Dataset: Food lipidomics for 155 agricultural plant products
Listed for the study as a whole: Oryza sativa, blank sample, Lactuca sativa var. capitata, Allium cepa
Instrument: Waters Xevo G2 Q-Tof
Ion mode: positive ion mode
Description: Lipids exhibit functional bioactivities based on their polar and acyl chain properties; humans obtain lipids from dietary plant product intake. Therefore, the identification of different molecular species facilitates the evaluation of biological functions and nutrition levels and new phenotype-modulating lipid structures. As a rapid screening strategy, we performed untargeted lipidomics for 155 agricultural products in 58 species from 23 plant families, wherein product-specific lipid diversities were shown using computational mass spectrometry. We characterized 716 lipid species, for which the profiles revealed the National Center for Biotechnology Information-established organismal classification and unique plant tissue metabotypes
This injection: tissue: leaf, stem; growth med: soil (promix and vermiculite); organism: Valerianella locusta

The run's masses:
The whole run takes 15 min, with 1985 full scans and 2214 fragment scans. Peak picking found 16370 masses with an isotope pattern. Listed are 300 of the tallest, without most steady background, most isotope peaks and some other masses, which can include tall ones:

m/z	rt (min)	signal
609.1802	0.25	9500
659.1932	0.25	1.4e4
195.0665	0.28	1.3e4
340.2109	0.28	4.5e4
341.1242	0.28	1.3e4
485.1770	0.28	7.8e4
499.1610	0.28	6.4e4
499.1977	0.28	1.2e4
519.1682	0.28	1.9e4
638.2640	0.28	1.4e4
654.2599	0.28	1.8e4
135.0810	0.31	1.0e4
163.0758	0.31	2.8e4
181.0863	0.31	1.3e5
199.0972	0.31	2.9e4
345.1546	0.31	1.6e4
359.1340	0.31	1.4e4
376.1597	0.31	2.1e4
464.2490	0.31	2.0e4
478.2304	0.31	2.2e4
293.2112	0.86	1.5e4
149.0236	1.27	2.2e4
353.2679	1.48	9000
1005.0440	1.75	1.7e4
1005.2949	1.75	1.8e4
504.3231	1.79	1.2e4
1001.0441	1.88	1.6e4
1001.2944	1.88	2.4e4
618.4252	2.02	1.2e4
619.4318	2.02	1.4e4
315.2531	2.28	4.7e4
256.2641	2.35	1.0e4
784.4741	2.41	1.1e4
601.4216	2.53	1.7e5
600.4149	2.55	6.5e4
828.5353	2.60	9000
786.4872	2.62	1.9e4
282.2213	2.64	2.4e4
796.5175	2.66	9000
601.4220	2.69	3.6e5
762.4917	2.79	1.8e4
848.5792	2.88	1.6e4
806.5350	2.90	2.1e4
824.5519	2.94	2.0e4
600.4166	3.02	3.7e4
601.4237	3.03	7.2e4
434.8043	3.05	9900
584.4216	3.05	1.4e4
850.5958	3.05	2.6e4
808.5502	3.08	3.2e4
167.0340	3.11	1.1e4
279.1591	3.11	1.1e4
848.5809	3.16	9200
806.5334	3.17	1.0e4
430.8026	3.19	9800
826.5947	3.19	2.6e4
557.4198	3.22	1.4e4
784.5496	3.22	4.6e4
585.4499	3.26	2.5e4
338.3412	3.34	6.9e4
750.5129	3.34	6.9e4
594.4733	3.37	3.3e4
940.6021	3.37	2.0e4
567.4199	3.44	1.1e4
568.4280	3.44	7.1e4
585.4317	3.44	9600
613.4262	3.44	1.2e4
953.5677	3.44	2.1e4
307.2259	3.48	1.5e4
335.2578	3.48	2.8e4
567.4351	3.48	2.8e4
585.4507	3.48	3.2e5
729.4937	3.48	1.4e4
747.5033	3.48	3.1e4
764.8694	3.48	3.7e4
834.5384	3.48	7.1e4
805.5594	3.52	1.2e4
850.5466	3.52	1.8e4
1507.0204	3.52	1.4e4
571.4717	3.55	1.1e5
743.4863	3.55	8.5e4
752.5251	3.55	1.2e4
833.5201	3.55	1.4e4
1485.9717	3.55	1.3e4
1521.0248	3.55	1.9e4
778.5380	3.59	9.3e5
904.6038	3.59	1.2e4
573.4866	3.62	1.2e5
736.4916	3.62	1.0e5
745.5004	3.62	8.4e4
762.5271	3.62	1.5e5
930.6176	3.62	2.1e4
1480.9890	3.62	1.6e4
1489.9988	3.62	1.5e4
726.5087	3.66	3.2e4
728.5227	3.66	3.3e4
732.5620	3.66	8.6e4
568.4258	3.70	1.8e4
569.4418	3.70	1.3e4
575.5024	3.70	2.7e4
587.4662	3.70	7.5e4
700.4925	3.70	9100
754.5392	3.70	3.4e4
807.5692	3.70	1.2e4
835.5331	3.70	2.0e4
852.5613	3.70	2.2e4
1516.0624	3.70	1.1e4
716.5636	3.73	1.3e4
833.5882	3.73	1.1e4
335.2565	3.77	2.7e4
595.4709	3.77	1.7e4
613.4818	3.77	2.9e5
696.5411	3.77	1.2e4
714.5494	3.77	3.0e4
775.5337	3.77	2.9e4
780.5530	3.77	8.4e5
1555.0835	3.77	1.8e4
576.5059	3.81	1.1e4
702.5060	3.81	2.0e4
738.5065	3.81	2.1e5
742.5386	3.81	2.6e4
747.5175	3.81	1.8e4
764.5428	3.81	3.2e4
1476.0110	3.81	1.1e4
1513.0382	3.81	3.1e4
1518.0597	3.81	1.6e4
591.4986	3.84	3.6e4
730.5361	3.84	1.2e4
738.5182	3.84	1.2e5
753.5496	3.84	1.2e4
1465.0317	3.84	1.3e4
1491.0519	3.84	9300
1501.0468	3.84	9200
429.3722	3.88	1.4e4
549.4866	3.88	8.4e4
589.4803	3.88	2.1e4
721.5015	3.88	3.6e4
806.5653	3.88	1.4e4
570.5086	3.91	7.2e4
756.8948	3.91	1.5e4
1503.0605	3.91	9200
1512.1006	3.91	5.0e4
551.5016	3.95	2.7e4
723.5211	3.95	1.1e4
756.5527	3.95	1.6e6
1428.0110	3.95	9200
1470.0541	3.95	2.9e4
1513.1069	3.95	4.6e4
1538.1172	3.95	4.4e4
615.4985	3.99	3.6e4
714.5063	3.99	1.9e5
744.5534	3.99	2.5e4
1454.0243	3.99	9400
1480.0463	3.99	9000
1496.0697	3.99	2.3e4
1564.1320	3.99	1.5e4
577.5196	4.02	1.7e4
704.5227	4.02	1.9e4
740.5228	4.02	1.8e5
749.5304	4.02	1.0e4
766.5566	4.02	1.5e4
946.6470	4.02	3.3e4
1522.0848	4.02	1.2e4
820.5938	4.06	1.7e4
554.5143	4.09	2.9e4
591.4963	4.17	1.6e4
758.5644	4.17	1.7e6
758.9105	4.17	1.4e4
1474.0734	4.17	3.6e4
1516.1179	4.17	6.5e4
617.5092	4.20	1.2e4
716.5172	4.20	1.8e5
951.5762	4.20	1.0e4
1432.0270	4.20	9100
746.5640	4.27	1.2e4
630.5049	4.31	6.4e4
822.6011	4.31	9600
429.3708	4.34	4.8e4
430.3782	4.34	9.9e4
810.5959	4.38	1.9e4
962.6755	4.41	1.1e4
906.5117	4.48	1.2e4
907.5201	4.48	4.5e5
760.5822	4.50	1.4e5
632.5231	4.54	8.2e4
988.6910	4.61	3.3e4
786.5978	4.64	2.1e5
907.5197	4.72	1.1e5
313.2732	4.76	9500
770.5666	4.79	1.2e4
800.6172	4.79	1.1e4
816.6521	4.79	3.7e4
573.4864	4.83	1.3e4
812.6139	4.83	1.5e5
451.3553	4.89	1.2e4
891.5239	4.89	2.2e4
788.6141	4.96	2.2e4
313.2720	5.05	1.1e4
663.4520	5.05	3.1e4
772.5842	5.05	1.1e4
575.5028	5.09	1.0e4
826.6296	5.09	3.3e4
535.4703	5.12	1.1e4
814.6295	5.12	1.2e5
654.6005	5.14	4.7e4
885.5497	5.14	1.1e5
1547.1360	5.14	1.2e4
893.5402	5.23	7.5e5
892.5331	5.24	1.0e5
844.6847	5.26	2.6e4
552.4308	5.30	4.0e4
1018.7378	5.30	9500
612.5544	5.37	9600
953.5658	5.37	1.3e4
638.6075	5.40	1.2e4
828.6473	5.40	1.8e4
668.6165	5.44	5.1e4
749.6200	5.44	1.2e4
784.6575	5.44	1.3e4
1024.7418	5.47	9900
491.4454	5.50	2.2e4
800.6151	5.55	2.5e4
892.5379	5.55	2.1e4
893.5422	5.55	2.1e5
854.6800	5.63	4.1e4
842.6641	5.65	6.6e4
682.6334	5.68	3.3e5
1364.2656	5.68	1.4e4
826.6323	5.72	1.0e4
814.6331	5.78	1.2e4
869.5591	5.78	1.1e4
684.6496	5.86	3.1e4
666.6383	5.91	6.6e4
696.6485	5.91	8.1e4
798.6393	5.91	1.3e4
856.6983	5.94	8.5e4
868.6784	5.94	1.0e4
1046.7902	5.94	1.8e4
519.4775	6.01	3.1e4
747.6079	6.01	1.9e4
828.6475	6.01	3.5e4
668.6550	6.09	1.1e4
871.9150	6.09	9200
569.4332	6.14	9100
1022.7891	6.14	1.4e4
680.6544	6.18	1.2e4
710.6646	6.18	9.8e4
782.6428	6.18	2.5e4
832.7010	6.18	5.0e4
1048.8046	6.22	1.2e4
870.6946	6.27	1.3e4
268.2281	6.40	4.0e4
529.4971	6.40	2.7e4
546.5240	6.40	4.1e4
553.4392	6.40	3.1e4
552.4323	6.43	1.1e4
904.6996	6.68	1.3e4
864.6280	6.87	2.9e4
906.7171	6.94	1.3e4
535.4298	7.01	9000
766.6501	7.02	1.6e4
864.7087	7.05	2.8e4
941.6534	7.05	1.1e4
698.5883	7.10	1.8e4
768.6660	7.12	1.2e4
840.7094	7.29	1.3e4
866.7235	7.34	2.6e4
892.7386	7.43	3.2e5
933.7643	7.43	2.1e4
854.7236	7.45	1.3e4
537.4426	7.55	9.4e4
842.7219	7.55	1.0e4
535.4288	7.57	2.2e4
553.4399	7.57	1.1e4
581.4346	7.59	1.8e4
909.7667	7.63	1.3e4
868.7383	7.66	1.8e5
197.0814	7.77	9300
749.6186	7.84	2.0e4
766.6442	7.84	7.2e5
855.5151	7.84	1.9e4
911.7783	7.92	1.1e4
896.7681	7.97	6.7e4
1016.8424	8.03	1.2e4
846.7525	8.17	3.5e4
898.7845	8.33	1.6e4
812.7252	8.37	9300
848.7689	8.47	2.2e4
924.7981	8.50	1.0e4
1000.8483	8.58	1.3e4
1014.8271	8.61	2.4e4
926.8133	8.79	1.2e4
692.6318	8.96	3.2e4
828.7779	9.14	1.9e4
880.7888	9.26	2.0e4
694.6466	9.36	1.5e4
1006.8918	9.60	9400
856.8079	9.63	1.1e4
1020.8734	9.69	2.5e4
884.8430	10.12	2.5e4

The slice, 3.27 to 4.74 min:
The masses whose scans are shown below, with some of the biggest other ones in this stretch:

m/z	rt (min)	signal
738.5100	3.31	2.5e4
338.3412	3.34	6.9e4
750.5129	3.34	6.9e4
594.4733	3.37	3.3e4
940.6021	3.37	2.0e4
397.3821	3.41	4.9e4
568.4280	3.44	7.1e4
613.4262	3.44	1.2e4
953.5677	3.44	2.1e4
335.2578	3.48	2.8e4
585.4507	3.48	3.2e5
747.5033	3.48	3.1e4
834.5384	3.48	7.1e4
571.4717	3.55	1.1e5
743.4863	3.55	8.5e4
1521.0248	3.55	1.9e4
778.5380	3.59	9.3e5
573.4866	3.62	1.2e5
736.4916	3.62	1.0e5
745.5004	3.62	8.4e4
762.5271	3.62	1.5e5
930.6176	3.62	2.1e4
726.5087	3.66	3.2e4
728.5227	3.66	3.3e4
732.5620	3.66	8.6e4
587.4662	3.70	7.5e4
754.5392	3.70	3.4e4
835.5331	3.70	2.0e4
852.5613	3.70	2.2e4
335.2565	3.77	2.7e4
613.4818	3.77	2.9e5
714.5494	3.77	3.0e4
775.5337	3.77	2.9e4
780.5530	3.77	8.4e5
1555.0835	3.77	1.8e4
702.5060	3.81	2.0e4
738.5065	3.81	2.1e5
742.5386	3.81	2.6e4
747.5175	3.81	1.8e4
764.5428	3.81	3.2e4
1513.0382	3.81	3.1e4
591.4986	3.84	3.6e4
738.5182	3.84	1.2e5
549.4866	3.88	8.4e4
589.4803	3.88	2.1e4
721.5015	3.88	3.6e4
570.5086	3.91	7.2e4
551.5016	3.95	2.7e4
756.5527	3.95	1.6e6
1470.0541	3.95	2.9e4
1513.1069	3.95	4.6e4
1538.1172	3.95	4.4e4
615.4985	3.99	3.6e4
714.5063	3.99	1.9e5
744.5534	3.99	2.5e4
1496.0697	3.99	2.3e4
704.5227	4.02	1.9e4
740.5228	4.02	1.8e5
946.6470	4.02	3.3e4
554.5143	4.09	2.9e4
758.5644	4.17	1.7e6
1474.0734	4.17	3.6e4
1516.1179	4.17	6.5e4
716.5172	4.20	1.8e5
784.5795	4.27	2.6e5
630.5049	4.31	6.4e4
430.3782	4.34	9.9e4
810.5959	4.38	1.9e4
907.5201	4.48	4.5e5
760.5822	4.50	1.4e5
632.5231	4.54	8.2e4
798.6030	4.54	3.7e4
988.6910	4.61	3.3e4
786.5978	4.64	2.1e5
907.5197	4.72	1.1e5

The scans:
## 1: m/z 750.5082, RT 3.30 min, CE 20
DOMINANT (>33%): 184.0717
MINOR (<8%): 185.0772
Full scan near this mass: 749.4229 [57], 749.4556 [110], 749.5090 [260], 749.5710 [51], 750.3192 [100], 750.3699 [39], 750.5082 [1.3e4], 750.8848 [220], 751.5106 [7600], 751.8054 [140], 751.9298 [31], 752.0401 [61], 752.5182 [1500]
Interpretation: Ion formula probably C42H73NO8P+.

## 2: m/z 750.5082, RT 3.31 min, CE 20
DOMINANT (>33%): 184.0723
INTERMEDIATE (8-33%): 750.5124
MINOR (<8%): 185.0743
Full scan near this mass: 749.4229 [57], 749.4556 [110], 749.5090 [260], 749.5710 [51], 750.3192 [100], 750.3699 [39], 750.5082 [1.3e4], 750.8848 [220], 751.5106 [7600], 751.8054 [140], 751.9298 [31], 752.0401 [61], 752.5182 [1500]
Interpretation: Ion formula probably C42H73NO8P+.
Assigned peaks: 184.0723 = C5H15NO4P+; 750.5124 = C42H73NO8P+ precursor

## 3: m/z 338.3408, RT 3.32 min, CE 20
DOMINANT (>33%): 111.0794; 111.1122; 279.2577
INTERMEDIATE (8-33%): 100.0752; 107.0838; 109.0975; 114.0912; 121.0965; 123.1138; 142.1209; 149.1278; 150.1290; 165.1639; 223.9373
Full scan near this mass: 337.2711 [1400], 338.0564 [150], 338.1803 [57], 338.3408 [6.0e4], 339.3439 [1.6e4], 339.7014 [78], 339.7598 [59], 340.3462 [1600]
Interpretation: Ion formula probably C22H44NO+.

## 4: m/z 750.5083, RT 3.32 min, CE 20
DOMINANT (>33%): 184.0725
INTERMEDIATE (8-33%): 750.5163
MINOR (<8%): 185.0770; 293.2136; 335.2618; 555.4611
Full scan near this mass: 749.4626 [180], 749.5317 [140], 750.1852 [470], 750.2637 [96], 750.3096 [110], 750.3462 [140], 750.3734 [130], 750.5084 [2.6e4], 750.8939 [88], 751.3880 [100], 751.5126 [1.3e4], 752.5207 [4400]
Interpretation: Fragments are those of a phosphatidylcholine. Mass fits PC 34:6, C42H72NO8P, as [M+H]+.
Assigned peaks: 184.0725 = C5H15NO4P+

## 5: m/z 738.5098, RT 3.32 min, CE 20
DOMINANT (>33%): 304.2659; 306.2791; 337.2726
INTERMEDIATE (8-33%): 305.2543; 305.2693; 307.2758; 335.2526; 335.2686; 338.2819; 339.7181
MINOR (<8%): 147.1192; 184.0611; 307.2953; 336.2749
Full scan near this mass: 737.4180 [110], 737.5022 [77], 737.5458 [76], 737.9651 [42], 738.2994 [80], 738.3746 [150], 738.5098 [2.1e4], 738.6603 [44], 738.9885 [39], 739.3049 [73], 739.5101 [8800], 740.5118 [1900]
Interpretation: Tentatively LNAPE 36:5|LNAPE 18:2/N-18:3, CCC=CCC=CCC=CCCCCCCCC(=O)NCCOP(=O)(O)OCC(O)COC(=O)CCCCCCCC=CCC=CCCCCC or a related isomer (C41H72NO8P, [M+H]+).
Assigned peaks: 184.0611 = C8H10NO4+; 304.2659 = C20H34NO+; 306.2791 = C20H36NO+; 335.2686 = C18H40O3P+; 337.2726 = C21H37O3+

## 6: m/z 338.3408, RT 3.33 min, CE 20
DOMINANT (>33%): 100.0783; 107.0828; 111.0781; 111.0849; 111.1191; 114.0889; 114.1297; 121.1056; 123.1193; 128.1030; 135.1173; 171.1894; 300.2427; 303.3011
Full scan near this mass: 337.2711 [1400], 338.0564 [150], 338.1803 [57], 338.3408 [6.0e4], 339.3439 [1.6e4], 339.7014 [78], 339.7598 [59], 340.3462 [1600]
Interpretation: Ion formula probably C22H44NO+. Much of the strong signal is not assigned to this ion.

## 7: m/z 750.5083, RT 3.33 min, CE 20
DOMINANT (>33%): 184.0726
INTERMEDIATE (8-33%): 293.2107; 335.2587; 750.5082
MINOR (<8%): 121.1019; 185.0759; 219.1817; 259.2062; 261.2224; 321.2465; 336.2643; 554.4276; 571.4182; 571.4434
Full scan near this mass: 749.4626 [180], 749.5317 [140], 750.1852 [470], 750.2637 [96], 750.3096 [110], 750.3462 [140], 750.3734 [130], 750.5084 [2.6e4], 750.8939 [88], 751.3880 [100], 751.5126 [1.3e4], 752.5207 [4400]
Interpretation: Lipid: PC 34:6 (C42H72NO8P, [M+H]+). Sum composition; the individual chains are not resolved.
Assigned peaks: 184.0726 = C5H15NO4P+; 261.2224 = C18H29O+; 293.2107 = C18H29O3+; 335.2587 = C21H35O3+; 750.5082 = C42H73NO8P+ precursor

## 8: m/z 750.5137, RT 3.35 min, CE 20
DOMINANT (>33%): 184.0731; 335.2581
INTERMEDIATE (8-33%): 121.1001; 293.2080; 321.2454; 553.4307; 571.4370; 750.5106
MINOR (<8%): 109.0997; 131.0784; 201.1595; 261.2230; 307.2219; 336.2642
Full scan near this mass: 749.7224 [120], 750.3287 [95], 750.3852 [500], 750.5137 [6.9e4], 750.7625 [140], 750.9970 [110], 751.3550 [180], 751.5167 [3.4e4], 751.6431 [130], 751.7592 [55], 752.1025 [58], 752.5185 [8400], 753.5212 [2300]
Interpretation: [M+NH4]+ of MGDG 15:3_18:3, C42H68O10 (rule-based lipid annotation).
Assigned peaks: 261.2230 = C18H29O+; 321.2454 = C23H31N+•; 335.2581 = C21H35O3+; 553.4307 = C29H61O9+; 571.4370 = C36H59O5+; 750.5106 = C42H72NO10+ precursor

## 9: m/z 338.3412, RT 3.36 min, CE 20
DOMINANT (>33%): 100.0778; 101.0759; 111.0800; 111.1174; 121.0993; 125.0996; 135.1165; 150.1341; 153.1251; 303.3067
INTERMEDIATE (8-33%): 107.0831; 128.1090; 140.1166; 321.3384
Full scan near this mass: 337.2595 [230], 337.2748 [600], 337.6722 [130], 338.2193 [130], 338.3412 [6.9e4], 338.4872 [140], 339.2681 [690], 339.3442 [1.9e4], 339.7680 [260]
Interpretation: Ion formula C22H44NO+; adduct and structure open. Much of the strong signal is not assigned to this ion.

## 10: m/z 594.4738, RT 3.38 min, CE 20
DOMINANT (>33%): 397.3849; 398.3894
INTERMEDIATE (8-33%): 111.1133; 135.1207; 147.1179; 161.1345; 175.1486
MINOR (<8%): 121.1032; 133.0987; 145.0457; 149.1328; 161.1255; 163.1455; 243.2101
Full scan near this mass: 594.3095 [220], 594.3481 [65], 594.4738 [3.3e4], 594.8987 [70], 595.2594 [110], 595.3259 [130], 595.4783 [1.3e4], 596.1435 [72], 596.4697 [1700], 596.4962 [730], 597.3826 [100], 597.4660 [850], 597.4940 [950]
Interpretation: Likely Daucosterol, CCC(CCC(C)C1CCC2C3CC=C4CC(OC5OC(CO)C(O)C(O)C5O)CCC4(C)C3CCC12C)C(C)C or a close isomer (C35H60O6, [M+NH4]+).
Ranked candidates for C35H60O6 [M+NH4]+: Daucosterol, CCC(CCC(C)C1CCC2C3CC=C4CC(OC5OC(CO)C(O)C(O)C5O)CCC4(C)C3CCC12C)C(C)C (0.33); CCC(CCC(C)C1CCC2(C)C3CC=C4CC(OC5OC(CO)C(O)C(O)C5O)CCC4C3CCC12C)C(C)C (0.06); CCC(CCC(C)C1CCC2C3CC=C4C(OC5OC(CO)C(O)C(O)C5O)CCCC4(C)C3CCC12C)C(C)C (0.03); something else (0.58)
Assigned peaks: 147.1179 = C11H15+; 149.1328 = C11H17+; 175.1486 = C13H19+; 243.2101 = C18H27+; 397.3849 = C29H49+

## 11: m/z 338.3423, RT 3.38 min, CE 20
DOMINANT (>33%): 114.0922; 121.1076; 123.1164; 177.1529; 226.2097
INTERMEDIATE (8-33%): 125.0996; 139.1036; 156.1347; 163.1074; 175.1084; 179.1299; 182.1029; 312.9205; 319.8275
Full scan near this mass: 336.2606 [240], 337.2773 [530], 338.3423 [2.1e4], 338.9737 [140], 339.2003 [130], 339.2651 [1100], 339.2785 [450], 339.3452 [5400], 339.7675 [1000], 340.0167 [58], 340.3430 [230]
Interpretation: Ion formula probably C22H44NO+. A better scan would help confirm this. Much of the strong signal is not assigned to this ion.

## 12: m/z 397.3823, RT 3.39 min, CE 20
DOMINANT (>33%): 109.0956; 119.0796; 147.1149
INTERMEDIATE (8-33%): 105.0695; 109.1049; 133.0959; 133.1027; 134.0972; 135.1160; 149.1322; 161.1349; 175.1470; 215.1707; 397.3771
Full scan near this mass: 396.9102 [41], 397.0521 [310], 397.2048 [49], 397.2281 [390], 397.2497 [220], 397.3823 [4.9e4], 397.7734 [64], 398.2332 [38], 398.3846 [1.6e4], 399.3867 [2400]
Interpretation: Ion formula probably C29H49+. A better scan would help confirm this. Much of the strong signal is not assigned to this ion.

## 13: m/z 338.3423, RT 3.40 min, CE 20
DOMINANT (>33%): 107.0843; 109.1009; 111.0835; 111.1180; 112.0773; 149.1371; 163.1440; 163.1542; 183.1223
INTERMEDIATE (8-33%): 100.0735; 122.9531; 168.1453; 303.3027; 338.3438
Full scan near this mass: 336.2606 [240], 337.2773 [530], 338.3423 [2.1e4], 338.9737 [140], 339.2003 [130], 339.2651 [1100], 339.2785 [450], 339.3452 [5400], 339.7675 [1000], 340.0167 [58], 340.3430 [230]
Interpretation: Ion formula C22H44NO+; adduct and structure open. A better scan would help confirm this. Much of the strong signal is not assigned to this ion.

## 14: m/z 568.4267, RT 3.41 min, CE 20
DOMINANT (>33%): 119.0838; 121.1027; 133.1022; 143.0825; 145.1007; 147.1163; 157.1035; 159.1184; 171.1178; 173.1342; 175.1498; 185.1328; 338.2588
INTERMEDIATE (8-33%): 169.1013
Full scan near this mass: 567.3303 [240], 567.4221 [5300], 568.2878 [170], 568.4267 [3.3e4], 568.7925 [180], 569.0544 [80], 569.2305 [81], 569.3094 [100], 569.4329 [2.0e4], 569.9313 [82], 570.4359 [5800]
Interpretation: Ion formula probably C40H55O2+. The selected precursor is its M+1 isotope peak.

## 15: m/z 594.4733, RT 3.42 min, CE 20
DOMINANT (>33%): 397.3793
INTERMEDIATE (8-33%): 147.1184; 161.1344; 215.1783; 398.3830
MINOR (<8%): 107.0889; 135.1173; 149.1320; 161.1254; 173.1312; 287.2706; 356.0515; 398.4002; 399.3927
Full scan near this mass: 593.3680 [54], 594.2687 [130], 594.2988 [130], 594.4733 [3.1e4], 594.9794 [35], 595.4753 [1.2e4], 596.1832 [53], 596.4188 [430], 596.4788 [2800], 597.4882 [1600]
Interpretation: Ion formula C35H64NO6+; adduct and structure open. A better scan would help confirm this.

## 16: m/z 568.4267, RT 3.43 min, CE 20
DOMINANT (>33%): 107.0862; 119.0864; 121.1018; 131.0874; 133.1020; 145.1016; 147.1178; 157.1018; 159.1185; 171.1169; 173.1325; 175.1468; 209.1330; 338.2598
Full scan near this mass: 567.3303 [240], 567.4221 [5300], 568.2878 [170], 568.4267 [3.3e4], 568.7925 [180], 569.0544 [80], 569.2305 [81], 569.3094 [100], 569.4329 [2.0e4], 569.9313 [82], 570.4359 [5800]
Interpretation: Ion formula probably C40H55O2+. The selected precursor is its M+1 isotope peak.

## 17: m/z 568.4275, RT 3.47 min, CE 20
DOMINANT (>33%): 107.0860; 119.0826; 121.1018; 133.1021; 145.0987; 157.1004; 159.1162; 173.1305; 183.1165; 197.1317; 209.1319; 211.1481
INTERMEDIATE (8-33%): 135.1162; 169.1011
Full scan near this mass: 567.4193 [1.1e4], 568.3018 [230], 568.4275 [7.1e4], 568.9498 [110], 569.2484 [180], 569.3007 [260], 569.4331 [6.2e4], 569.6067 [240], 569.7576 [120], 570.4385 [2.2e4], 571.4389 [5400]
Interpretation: Low-mass fragments fit 169.1011 C13H13+, 133.1021 C10H13+, 107.0860 C8H11+. No confident formula. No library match.

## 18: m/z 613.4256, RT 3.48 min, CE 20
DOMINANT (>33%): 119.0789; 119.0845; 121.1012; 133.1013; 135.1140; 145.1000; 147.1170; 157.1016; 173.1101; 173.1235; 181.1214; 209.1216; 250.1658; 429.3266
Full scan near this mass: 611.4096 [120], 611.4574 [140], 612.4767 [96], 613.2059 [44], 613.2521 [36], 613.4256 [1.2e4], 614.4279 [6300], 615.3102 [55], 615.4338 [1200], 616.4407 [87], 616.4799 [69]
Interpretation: Ion formula probably C41H57O4+. A better scan would help confirm this. Much of the strong signal is not assigned to this ion.

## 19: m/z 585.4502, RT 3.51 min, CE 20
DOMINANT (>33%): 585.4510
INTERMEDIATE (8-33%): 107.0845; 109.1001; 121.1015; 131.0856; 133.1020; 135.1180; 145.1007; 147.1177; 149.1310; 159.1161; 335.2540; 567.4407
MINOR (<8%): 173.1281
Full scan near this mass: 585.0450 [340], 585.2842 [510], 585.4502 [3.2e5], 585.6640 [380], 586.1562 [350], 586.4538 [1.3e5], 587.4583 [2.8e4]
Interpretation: Ion formula probably C37H61O5+.
Assigned peaks: 107.0845 = C8H11+; 109.1001 = C8H13+; 131.0856 = C10H11+; 133.1020 = C10H13+; 135.1180 = C10H15+; 145.1007 = C11H13+; 147.1177 = C11H15+; 159.1161 = C12H15+; 567.4407 = C37H59O4+ (H2O lost); 585.4510 = C37H61O5+ precursor

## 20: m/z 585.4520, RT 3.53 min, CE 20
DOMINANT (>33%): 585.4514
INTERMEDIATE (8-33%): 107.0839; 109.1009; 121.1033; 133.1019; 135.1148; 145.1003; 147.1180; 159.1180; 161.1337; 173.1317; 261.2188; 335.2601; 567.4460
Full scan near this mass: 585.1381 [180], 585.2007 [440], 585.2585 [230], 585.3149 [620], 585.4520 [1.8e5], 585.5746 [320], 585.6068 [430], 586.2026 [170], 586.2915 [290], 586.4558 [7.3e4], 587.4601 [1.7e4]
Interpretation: Ion formula probably C37H61O5+.
Assigned peaks: 109.1009 = C8H13+; 133.1019 = C10H13+; 145.1003 = C11H13+; 147.1180 = C11H15+; 159.1180 = C12H15+; 161.1337 = C12H17+; 173.1317 = C13H17+; 335.2601 = C21H35O3+; 585.4514 = C37H61O5+ precursor

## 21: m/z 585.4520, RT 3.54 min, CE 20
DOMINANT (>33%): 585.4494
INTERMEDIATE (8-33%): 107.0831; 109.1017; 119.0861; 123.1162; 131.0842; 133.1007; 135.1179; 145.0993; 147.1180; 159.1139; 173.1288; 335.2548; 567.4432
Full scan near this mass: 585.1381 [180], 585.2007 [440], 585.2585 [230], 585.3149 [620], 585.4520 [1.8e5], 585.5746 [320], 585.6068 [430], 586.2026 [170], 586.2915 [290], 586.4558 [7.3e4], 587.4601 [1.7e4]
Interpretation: Ion formula C37H61O5+; adduct and structure open. A better scan would help confirm this.

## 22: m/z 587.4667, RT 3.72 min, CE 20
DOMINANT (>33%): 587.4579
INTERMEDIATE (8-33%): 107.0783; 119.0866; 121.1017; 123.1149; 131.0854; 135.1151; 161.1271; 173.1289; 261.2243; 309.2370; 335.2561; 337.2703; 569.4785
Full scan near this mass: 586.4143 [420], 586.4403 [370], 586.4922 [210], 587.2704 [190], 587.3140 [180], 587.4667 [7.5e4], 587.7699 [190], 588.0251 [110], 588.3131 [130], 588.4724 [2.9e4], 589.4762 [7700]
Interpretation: Low-mass fragments fit 131.0854 C10H11+, 119.0866 C9H11+. No confident formula. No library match.

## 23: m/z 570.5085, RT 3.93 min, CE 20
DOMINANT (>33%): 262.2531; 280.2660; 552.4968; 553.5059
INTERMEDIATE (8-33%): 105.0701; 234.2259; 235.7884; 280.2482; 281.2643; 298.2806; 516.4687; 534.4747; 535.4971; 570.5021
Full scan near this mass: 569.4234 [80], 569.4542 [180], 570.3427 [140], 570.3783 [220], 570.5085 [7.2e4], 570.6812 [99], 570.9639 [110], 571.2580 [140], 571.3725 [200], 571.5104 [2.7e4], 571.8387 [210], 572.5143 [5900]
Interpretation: Ion formula probably C34H68NO5+.
Assigned peaks: 105.0701 = C8H9+; 262.2531 = C18H32N+; 552.4968 = C34H66NO4+ (H2O lost)

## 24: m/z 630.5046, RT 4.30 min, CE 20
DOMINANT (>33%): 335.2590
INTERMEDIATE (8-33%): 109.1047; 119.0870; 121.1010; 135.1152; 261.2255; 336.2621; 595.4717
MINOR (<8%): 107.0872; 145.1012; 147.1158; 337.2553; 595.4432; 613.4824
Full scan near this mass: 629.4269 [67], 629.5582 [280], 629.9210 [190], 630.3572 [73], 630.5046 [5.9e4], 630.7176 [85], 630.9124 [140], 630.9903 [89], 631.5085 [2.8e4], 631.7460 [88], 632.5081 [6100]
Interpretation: Fragments are those of a diacylglycerol. Mass fits DG 18:3_18:3, C39H64O5, as [M+NH4]+. Double-bond positions are not determined.
Assigned peaks: 145.1012 = C11H13+; 147.1158 = C11H15+; 335.2590 = C21H35O3+; 595.4717 = C39H63O4+ (H2O + NH3 lost); 613.4824 = C39H65O5+ (NH3 lost)

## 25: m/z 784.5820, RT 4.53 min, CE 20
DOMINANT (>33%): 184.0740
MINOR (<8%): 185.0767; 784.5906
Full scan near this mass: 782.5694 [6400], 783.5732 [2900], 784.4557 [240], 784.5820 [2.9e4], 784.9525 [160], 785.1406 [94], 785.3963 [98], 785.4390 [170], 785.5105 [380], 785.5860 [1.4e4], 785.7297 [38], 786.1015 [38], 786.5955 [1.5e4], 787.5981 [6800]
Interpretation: Ion C44H83NO8P+, likely [M+H]+ of C44H82NO8P; structure open.
Assigned peaks: 184.0740 = C5H15NO4P+; 784.5906 = C44H83NO8P+ precursor

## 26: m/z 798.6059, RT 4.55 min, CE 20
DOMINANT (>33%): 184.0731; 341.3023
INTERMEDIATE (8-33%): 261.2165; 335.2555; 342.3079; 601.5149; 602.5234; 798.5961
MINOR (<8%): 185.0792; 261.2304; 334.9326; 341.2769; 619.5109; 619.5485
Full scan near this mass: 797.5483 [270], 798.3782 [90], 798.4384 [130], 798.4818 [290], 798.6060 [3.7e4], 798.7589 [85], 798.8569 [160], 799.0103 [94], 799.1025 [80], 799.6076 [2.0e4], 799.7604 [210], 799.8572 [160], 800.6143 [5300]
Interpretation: Ion formula probably C45H85NO8P+.
Assigned peaks: 184.0731 = C5H15NO4P+; 602.5234 = C35H73NO4P+; 798.5961 = C45H85NO8P+ precursor

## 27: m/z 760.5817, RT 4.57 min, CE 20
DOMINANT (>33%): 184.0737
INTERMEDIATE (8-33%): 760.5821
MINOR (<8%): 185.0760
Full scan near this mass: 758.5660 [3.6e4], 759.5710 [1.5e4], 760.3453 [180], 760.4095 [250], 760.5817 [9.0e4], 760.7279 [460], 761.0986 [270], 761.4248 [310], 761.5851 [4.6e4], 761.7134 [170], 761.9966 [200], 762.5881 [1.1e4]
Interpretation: Ion C42H83NO8P+, likely [M+H]+ of C42H82NO8P; structure open.
Assigned peaks: 184.0737 = C5H15NO4P+; 760.5821 = C42H83NO8P+ precursor

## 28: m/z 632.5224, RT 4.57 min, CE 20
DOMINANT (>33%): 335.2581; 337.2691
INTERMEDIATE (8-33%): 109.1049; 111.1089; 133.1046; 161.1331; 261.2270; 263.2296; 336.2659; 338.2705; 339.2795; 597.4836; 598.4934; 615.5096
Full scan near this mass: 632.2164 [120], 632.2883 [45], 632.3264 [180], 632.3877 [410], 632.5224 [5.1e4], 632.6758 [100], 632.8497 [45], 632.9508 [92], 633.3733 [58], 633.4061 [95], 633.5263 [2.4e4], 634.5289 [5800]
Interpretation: Ion formula C39H70NO5+; adduct and structure open.

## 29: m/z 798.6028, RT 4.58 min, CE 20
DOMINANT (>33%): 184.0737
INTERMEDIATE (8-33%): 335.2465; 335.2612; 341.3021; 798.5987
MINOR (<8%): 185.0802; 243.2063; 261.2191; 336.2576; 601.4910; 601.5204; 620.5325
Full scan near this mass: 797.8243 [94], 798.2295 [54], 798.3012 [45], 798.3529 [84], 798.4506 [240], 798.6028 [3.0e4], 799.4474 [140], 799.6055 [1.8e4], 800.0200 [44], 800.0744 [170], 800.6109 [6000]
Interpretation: Ion formula probably C45H85NO8P+.
Assigned peaks: 184.0737 = C5H15NO4P+; 185.0802 = C9H13O4+; 335.2612 = C24H33N+•; 601.5204 = C39H69O4+; 798.5987 = C45H85NO8P+ precursor

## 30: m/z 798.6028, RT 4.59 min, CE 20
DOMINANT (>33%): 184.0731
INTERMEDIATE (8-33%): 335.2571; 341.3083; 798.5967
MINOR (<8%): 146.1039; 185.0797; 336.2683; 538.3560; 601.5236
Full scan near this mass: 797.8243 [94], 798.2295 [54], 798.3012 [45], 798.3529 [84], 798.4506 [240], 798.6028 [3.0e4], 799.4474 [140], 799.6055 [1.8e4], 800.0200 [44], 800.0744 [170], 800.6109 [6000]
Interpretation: Ion formula probably C45H85NO8P+.
Assigned peaks: 184.0731 = C5H15NO4P+; 185.0797 = C9H13O4+; 335.2571 = C21H35O3+; 341.3083 = C24H39N+•; 798.5967 = C45H85NO8P+ precursor

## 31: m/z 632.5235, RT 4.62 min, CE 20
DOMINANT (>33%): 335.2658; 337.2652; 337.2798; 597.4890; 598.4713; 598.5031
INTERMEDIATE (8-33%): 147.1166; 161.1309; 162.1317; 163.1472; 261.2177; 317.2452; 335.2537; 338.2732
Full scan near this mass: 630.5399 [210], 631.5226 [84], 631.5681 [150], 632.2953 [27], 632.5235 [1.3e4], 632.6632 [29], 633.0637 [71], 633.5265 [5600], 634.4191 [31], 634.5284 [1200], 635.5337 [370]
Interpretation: Ion formula C39H70NO5+; adduct and structure open. Much of the strong signal is not assigned to this ion.

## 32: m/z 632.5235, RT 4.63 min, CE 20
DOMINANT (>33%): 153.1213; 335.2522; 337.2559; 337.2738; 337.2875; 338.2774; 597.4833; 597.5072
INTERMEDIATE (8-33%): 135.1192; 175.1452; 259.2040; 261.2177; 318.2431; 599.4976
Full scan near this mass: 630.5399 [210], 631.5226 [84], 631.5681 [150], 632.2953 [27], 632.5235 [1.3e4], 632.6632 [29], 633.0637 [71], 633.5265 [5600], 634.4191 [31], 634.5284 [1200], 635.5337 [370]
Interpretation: Ion formula C39H70NO5+; adduct and structure open.

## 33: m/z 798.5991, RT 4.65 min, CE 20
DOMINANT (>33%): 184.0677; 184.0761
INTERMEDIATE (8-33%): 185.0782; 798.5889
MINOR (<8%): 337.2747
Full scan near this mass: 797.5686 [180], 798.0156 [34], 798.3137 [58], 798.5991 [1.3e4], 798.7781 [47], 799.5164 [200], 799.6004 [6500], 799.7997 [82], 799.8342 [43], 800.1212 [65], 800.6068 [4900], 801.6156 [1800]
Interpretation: Ion formula probably C45H85NO8P+.
Assigned peaks: 184.0761 = C12H10NO+

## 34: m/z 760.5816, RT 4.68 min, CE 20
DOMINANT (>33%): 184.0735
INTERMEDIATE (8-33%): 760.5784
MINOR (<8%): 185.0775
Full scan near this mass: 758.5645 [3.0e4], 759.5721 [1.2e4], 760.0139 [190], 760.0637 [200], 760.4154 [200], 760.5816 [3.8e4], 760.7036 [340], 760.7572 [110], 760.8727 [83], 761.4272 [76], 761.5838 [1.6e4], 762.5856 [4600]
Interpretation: Ion C42H83NO8P+, likely [M+H]+ of C42H82NO8P; structure open.
Assigned peaks: 184.0735 = C5H15NO4P+; 760.5784 = C42H83NO8P+ precursor

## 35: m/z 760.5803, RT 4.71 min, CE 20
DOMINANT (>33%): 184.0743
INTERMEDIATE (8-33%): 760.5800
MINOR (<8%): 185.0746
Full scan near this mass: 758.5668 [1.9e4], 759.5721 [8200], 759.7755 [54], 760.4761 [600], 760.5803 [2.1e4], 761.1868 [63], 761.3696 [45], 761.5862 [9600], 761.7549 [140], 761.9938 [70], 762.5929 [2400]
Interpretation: Likely the lipid PC 34:2 (C42H80NO8P, [M+H]+). The selected precursor is its M+2 isotope peak.

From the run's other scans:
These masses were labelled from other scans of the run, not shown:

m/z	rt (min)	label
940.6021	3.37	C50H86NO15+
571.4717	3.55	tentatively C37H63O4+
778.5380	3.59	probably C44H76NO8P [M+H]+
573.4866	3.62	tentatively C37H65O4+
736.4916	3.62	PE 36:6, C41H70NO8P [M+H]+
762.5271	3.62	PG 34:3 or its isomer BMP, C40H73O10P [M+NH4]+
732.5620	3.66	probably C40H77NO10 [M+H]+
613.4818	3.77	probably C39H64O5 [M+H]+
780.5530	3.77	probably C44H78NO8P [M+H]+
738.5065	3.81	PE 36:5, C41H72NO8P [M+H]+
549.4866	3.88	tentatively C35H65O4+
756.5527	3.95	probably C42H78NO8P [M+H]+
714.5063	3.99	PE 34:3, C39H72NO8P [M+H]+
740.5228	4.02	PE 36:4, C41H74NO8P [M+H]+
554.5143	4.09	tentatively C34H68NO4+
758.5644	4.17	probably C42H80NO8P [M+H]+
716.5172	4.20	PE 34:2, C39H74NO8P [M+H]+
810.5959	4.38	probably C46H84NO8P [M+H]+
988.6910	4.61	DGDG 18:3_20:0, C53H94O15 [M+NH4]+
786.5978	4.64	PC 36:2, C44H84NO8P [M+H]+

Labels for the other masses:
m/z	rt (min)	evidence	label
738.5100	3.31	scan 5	tentatively LNAPE 36:5|LNAPE 18:2/N-18:3 or an isomer, C41H72NO8P [M+H]+
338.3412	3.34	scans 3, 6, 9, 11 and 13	tentatively C22H44NO+
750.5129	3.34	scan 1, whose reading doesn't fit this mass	unknown
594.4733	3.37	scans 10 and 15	likely Daucosterol or an isomer, C35H60O6 [M+NH4]+
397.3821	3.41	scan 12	tentatively C29H49+ (the spectrum may be mixed)
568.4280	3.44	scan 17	unknown
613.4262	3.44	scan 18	tentatively C41H57O4+ (the spectrum may be mixed)
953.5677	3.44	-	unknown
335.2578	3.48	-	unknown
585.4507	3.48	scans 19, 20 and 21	tentatively C37H61O5+
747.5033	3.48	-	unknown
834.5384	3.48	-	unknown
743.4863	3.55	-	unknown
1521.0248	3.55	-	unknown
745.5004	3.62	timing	probably [M+H]+ of the molecule that gives 762.5271 (PG 34:3 or its isomer BMP)
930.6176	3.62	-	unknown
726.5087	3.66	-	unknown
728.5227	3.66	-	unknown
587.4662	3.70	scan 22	unknown
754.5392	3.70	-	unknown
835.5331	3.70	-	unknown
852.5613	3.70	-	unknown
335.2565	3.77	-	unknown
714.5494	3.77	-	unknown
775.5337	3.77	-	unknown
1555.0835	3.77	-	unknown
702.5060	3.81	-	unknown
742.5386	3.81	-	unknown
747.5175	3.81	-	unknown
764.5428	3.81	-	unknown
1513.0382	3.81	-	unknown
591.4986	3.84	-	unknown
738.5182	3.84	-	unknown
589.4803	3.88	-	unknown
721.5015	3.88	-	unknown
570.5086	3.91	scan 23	tentatively C34H68NO5+
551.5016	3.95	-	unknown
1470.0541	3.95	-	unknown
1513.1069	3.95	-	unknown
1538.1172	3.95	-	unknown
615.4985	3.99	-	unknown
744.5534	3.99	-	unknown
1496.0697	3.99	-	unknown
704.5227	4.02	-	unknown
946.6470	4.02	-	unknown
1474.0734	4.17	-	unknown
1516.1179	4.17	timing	probably [2M+H]+ of the molecule that gives 758.5644 (C42H80NO8P)
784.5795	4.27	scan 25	probably C44H82NO8P [M+H]+
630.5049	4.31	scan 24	DG 18:3_18:3, C39H64O5 [M+NH4]+
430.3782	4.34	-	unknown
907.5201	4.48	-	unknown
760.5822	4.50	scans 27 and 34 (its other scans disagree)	probably C42H82NO8P [M+H]+
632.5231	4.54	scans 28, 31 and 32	probably C39H70NO5+
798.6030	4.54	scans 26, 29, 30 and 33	tentatively C45H85NO8P+
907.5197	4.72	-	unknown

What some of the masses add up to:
- At 3.62 min, 2 masses probably come from one molecule, PG 34:3 or its isomer BMP (C40H73O10P): 762.5271 [M+NH4]+ and 745.5004 [M+H]+.
- At 4.17 min, 2 masses probably come from one molecule, C42H80NO8P: 758.5644 [M+H]+ and 1516.1179 [2M+H]+.